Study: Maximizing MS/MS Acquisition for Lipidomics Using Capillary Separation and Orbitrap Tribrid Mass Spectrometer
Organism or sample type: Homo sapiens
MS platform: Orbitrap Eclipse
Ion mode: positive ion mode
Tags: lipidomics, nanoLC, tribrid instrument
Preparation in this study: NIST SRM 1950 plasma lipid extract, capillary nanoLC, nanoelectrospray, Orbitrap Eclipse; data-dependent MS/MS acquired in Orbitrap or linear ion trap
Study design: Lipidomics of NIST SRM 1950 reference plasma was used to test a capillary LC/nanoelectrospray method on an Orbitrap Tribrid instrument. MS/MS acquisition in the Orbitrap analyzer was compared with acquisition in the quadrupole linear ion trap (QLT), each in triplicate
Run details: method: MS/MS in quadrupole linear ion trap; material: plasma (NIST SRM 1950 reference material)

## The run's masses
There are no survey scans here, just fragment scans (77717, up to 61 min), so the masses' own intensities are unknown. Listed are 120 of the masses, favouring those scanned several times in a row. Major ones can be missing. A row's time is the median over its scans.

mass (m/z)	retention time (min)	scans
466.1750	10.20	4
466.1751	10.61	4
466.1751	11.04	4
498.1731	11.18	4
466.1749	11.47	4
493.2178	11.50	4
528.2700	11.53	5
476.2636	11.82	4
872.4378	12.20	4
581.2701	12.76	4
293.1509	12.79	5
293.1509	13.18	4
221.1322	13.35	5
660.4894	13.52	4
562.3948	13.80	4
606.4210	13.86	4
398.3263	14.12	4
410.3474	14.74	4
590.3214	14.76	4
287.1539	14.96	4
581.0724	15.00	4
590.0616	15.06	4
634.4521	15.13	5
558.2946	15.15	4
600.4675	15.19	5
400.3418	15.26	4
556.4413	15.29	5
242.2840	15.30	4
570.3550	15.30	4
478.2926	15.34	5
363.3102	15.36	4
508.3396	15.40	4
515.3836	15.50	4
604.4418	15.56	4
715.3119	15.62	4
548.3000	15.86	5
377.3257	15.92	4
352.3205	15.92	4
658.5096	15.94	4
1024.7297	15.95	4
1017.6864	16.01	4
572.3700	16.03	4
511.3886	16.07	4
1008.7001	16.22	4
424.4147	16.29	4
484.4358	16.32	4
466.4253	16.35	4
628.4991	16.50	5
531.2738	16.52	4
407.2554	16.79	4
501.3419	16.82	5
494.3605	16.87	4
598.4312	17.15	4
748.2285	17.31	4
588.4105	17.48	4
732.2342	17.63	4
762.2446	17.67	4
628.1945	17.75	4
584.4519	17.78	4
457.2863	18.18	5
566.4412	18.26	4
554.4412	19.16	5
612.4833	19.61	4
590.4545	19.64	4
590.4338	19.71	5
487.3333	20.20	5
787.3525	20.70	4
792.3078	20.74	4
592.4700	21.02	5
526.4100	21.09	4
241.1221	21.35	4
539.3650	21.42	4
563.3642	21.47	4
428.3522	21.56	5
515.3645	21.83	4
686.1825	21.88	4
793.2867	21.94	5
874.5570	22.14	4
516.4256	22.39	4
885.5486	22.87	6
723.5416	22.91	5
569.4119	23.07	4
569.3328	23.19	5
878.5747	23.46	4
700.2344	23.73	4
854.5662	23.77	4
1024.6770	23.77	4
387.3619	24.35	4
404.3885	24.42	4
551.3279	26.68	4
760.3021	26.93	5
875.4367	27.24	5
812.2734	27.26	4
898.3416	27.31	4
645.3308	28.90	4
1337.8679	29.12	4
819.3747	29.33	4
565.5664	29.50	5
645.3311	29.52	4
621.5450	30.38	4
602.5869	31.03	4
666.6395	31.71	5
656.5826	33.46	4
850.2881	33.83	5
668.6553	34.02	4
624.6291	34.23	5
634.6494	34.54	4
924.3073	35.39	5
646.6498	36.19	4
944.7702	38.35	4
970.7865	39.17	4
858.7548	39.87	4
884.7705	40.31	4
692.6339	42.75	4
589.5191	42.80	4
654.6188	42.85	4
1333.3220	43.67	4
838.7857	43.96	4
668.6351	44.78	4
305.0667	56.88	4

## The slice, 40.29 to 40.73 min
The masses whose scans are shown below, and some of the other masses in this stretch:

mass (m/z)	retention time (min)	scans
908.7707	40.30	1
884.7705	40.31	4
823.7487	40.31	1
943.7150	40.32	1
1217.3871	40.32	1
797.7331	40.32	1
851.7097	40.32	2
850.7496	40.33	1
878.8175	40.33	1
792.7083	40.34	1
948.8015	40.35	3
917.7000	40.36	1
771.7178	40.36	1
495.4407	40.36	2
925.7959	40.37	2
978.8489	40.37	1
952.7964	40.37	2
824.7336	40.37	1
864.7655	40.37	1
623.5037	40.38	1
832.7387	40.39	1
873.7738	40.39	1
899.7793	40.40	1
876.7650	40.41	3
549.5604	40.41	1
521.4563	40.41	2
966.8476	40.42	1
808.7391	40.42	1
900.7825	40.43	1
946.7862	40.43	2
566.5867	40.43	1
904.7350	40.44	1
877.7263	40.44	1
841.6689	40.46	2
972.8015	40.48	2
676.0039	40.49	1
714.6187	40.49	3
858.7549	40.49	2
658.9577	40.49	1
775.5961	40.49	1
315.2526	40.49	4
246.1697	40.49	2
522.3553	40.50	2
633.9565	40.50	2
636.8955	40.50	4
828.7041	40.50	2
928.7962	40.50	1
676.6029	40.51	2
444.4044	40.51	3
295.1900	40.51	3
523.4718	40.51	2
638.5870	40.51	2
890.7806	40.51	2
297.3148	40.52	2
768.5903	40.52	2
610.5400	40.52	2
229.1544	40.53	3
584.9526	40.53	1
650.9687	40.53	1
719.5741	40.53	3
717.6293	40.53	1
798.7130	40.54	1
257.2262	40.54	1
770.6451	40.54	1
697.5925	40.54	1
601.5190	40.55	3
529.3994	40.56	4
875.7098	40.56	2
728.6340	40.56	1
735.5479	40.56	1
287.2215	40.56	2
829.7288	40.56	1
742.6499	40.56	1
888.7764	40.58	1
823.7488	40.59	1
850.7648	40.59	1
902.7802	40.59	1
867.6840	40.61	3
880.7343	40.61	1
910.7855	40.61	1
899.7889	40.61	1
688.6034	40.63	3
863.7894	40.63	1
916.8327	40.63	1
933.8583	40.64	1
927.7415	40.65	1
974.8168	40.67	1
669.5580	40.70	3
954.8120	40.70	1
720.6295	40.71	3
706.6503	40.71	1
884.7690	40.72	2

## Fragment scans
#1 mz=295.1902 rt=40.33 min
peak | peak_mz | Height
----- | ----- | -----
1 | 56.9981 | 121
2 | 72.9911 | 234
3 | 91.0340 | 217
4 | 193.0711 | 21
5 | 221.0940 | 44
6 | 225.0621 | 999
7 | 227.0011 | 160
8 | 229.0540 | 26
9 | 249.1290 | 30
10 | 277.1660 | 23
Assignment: Likely siloxane background ion. This scan alone may not settle the call. (p = 0.93)

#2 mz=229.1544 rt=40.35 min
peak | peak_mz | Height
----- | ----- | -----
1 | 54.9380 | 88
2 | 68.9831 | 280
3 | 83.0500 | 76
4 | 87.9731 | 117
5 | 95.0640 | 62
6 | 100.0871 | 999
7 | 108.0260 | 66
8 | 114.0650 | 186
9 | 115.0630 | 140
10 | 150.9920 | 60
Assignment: Tentative composition C11H21N2O3+. This scan alone may not settle the call. (p = 0.77)

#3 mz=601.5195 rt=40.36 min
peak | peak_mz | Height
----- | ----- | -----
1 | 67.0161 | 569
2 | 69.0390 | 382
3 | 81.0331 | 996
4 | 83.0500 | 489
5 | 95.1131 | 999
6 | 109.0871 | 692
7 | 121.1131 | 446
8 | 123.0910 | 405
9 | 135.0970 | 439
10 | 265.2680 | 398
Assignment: Tentative composition C39H69O4+. This scan alone may not settle the call.

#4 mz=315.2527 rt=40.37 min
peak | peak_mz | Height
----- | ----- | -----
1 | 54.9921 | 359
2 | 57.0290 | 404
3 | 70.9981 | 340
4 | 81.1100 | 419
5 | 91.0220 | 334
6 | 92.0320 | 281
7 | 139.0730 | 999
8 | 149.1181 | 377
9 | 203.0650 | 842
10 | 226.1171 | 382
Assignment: Ion formula C18H35O4+; adduct and structure open. This scan alone may not settle the call. Much of the strong signal is not assigned to this ion.

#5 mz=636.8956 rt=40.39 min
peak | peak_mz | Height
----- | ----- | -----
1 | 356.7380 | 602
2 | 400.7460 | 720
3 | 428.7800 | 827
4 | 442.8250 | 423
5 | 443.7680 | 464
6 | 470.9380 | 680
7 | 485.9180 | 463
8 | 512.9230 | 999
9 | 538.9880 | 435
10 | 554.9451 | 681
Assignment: Likely inorganic or metal-containing ion. (p = 0.65)

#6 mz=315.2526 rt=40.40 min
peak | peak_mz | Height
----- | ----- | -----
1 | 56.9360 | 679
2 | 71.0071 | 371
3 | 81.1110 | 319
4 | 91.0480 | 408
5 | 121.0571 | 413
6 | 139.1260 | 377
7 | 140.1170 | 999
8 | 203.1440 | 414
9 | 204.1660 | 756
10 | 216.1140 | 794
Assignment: Tentative composition C18H35O4+. This scan alone may not settle the call. Much of the strong signal is not assigned to this ion.

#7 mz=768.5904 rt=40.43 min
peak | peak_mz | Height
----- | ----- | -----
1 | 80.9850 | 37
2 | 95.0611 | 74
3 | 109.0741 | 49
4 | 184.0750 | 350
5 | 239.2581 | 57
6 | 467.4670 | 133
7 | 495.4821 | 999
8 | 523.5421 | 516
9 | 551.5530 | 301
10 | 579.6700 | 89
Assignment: Tentative composition C44H83NO7P+. (p = 0.79).
Peaks: 184.0750: C12H10NO+ | 523.5421: C35H71O2+ | 551.5530: C40H71+

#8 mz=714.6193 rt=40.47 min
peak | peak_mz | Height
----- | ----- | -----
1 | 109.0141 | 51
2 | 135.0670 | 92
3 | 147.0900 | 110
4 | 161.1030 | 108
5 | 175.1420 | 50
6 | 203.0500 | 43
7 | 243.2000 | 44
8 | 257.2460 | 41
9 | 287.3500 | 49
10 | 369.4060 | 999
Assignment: Tentative composition C49H80NO2+.

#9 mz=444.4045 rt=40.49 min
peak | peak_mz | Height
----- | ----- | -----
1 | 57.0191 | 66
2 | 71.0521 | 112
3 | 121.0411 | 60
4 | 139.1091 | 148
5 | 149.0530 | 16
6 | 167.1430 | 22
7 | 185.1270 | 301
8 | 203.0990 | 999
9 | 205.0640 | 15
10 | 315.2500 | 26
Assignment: Ion formula C26H54NO4+; adduct and structure open. This scan alone may not settle the call. Much of the strong signal is not assigned to this ion.

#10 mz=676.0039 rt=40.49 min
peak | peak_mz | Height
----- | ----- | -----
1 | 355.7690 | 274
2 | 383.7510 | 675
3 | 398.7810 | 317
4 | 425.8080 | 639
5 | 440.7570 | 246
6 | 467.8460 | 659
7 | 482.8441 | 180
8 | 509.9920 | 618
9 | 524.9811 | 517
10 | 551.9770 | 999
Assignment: Likely inorganic or metal-containing ion. (p = 0.65)

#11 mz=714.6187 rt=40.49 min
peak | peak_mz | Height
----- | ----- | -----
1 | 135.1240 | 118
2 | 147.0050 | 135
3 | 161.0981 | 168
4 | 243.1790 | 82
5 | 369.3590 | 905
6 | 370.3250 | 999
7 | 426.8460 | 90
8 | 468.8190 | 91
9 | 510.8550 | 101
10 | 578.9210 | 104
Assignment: Ion formula C49H80NO2+; adduct and structure open. This scan alone may not settle the call.

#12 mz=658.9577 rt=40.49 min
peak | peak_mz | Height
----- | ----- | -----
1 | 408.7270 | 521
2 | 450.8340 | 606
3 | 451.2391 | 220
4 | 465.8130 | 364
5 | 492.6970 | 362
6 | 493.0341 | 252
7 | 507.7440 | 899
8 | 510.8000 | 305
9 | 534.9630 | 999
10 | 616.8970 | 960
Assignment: Likely inorganic or metal-containing ion. (p = 0.65)

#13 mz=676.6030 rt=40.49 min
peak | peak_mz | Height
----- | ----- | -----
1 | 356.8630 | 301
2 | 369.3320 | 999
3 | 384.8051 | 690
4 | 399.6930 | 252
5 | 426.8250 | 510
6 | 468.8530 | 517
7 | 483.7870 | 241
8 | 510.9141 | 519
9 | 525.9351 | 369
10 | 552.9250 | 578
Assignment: Likely inorganic or metal-containing ion. (p = 0.65)

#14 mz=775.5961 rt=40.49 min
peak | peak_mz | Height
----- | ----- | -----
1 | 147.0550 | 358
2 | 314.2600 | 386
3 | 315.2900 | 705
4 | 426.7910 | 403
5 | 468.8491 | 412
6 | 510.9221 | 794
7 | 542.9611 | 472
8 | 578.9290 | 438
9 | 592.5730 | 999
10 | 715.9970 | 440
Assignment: Tentative composition C42H84N2O8P+. Much of the strong signal is not assigned to this ion.

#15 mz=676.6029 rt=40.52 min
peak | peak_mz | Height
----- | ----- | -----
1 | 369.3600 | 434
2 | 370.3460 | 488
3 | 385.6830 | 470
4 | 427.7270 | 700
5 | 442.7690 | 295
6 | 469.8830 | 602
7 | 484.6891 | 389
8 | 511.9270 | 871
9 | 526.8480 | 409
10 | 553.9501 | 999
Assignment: Likely inorganic or metal-containing ion. (p = 0.65)

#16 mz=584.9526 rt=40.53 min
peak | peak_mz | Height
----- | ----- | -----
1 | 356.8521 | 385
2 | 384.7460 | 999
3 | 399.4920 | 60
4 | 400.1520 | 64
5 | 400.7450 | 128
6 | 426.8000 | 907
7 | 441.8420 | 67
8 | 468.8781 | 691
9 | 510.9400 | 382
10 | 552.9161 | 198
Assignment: Likely inorganic or metal-containing ion. (p = 0.65)

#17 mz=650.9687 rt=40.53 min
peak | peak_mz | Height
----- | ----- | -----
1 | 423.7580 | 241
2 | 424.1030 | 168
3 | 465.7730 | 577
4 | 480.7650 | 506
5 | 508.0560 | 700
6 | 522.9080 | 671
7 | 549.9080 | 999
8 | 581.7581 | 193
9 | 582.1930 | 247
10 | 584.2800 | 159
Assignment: Likely inorganic or metal-containing ion. (p = 0.65)

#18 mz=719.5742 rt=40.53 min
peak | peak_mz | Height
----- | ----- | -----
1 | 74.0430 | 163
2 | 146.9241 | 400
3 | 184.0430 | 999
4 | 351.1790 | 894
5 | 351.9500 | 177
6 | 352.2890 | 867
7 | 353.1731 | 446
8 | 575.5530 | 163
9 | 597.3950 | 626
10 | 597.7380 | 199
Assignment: Tentative composition C49H76NaO2+. This scan alone may not settle the call. Much of the strong signal is not assigned to this ion.

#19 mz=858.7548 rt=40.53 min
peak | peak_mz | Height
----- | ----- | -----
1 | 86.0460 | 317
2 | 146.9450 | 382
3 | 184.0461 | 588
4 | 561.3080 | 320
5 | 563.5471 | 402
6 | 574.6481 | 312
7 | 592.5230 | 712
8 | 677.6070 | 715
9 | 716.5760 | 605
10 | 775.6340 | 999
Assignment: Tentative composition C54H100NO6+. Much of the strong signal is not assigned to this ion.

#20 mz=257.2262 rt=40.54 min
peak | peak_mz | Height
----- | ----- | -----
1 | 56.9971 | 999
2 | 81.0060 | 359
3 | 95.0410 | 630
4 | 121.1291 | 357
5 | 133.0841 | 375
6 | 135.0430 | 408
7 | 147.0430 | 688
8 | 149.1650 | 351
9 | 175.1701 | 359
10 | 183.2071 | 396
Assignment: No confident match or formula.

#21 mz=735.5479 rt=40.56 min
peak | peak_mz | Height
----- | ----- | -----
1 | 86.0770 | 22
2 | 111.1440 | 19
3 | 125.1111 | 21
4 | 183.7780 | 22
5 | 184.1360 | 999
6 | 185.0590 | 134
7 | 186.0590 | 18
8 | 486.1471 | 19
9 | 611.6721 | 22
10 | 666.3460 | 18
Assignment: Tentative composition C49H76KO2+. Another ion of the same compound would help confirm this. Much of the strong signal is not assigned to this ion.

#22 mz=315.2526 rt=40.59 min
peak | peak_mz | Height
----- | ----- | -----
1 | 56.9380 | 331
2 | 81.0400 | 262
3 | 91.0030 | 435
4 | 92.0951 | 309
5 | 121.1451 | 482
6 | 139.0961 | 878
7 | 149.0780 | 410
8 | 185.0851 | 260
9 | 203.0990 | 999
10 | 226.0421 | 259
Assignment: Tentative composition C18H35O4+. This scan alone may not settle the call. Much of the strong signal is not assigned to this ion.

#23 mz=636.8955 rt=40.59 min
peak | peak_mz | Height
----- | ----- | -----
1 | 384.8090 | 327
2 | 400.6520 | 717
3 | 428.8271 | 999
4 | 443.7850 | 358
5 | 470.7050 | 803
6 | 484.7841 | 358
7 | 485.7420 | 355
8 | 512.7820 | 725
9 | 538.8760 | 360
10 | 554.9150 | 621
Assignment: Likely inorganic or metal-containing ion. (p = 0.65)

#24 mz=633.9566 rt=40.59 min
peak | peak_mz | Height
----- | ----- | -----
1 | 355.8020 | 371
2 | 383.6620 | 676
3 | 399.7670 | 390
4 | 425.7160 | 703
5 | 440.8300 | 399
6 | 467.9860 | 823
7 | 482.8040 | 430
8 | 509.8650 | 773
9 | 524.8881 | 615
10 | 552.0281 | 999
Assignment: Likely inorganic or metal-containing ion. (p = 0.65)

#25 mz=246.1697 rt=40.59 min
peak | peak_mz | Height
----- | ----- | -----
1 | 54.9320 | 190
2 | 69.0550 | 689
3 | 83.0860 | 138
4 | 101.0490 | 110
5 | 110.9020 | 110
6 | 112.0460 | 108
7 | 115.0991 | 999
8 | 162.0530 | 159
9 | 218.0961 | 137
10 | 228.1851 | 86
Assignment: Tentative composition C12H24NO4+.

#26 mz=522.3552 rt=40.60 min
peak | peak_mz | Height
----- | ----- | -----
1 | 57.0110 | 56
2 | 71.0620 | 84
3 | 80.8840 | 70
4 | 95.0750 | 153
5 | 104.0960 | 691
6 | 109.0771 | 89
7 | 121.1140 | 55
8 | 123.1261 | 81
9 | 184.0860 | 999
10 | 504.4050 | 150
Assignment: Tentative composition C26H53NO7P+. This scan alone may not settle the call. (p = 0.80)

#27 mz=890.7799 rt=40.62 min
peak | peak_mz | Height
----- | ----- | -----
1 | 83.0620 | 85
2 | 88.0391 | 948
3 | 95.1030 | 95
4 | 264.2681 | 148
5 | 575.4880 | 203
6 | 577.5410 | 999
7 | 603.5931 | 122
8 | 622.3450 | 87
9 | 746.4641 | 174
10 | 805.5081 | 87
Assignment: Tentative composition C55H104NO7+. Another ion of the same compound would help confirm this. (p = 0.59).
Peaks: 88.0391: C3H6NO2+ | 264.2681: C18H34N+ | 575.4880: C33H67O7+

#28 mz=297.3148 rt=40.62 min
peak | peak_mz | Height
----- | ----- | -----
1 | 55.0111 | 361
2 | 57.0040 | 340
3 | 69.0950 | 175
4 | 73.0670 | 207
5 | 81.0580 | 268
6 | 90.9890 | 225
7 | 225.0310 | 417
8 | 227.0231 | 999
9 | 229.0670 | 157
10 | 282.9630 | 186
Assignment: Unassigned.

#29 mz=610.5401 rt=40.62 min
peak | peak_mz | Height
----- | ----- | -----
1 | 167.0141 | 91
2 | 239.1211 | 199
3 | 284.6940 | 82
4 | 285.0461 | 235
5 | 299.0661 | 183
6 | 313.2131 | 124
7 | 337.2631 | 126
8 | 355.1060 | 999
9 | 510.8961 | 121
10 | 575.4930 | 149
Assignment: Tentative composition C37H72NO5+. Much of the strong signal is not assigned to this ion.

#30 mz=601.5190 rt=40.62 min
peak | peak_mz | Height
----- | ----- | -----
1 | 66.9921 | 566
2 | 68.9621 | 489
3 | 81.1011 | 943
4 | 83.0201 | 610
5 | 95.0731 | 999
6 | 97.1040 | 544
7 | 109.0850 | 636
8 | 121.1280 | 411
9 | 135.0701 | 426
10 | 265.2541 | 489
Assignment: Ion formula C39H69O4+; adduct and structure open. This scan alone may not settle the call. Much of the strong signal is not assigned to this ion.

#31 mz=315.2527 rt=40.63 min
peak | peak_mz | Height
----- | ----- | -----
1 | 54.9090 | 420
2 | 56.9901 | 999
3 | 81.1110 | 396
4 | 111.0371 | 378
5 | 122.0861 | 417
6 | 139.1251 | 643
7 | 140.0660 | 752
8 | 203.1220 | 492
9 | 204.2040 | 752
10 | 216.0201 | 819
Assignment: Ion formula C18H35O4+; adduct and structure open. This scan alone may not settle the call. Much of the strong signal is not assigned to this ion.

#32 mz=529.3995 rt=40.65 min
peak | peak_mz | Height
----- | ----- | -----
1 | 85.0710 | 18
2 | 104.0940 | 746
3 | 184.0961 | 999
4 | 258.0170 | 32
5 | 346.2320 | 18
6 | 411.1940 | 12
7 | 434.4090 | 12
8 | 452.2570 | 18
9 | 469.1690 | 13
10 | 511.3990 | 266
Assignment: Ranked ion formulas (unconfirmed): C32H53N2O4+ 0.40.

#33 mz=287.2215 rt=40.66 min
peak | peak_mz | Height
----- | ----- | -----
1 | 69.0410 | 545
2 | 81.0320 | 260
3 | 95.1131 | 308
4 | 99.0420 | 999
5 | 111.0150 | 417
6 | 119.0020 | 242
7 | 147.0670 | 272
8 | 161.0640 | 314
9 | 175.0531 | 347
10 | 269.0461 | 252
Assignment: Tentative composition C16H31O4+. This scan alone may not settle the call. Much of the strong signal is not assigned to this ion.

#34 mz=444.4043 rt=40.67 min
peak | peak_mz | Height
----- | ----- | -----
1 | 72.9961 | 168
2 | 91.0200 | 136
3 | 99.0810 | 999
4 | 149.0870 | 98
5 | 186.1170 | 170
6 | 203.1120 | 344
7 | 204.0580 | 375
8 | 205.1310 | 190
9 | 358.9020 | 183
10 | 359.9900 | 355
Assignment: Tentative composition C26H54NO4+.

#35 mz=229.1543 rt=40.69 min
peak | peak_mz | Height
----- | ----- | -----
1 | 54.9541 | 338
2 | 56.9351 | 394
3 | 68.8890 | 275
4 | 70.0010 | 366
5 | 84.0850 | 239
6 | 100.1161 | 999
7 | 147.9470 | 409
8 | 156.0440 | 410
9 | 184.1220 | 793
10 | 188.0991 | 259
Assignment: Tentative composition C11H21N2O3+. This scan alone may not settle the call. Much of the strong signal is not assigned to this ion.

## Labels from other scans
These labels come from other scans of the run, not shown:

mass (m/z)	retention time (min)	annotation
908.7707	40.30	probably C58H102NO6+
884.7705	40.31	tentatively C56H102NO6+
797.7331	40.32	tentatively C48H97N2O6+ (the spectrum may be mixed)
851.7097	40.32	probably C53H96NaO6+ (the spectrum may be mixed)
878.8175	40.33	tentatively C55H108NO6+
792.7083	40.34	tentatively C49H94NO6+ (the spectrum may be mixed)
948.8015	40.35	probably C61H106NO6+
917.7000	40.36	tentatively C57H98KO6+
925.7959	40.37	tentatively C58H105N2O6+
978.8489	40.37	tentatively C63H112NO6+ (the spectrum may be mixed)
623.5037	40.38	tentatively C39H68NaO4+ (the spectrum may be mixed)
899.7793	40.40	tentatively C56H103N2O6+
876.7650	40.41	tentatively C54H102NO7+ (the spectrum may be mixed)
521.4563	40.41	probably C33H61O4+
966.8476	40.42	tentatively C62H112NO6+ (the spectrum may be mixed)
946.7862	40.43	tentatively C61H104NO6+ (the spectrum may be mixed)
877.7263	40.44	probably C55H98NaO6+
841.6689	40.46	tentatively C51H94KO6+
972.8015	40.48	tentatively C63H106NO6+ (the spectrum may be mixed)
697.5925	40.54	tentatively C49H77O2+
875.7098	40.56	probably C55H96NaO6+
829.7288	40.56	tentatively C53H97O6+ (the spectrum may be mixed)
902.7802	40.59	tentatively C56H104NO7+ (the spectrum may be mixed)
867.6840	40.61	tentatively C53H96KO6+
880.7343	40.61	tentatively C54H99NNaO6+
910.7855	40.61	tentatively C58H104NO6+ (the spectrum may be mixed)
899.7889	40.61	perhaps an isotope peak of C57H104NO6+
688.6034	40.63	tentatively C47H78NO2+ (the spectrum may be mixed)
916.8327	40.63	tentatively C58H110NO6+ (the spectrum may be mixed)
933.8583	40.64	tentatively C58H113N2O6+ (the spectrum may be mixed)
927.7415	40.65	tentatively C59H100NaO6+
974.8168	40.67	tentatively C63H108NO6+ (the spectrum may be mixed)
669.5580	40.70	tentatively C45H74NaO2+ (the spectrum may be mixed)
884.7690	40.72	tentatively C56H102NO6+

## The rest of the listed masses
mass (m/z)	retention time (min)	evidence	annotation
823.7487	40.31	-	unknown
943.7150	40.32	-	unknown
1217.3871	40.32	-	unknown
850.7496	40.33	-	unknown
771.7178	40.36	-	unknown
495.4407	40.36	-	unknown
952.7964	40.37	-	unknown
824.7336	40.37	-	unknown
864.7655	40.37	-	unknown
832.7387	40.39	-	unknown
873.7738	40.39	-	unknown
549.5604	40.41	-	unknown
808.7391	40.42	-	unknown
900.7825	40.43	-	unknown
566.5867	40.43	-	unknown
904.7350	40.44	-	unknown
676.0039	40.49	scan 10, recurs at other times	probably an inorganic or metal-containing ion (perhaps background, or a peak's tail)
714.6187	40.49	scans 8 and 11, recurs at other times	tentatively C49H80NO2+ (perhaps background, or a peak's tail)
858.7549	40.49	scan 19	tentatively C54H100NO6+ (the spectrum may be mixed)
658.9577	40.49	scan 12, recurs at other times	probably an inorganic or metal-containing ion (perhaps background, or a peak's tail)
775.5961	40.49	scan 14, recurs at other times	tentatively C42H84N2O8P+ (the spectrum may be mixed) (perhaps background, or a peak's tail)
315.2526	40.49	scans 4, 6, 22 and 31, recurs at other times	probably C18H35O4+ (the spectrum may be mixed) (perhaps background, or a peak's tail)
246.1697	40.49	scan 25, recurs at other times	tentatively C12H24NO4+ (perhaps background, or a peak's tail)
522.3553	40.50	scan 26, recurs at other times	tentatively C26H53NO7P+ (perhaps background, or a peak's tail)
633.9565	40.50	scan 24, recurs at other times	probably an inorganic or metal-containing ion (perhaps background, or a peak's tail)
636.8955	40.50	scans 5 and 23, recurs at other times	probably an inorganic or metal-containing ion (perhaps background, or a peak's tail)
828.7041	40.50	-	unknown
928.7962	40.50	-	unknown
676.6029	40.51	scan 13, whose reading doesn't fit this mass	unknown
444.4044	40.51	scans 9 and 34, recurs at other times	probably C26H54NO4+ (the spectrum may be mixed) (perhaps background, or a peak's tail)
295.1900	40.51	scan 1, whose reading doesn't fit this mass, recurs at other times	unknown (perhaps background, or a peak's tail)
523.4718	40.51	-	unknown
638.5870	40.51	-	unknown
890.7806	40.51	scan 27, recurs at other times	tentatively C55H104NO7+ (perhaps background, or a peak's tail)
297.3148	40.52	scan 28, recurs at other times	unknown (perhaps background, or a peak's tail)
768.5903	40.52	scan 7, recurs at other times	tentatively C44H83NO7P+ (perhaps background, or a peak's tail)
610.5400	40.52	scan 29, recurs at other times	tentatively C37H72NO5+ (the spectrum may be mixed) (perhaps background, or a peak's tail)
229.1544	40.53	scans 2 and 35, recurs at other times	tentatively C11H21N2O3+ (perhaps background, or a peak's tail)
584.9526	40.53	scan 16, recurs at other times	probably an inorganic or metal-containing ion (perhaps background, or a peak's tail)
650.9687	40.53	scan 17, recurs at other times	probably an inorganic or metal-containing ion (perhaps background, or a peak's tail)
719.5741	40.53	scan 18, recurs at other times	tentatively C49H76NaO2+ (the spectrum may be mixed) (perhaps background, or a peak's tail)
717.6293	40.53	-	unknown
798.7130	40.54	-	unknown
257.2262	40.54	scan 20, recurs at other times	unknown (perhaps background, or a peak's tail)
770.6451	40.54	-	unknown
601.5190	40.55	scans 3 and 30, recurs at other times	tentatively C39H69O4+ (perhaps background, or a peak's tail)
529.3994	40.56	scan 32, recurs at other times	unknown (perhaps background, or a peak's tail)
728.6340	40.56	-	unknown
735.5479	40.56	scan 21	tentatively C49H76KO2+ (the spectrum may be mixed)
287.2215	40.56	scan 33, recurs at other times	tentatively C16H31O4+ (the spectrum may be mixed) (perhaps background, or a peak's tail)
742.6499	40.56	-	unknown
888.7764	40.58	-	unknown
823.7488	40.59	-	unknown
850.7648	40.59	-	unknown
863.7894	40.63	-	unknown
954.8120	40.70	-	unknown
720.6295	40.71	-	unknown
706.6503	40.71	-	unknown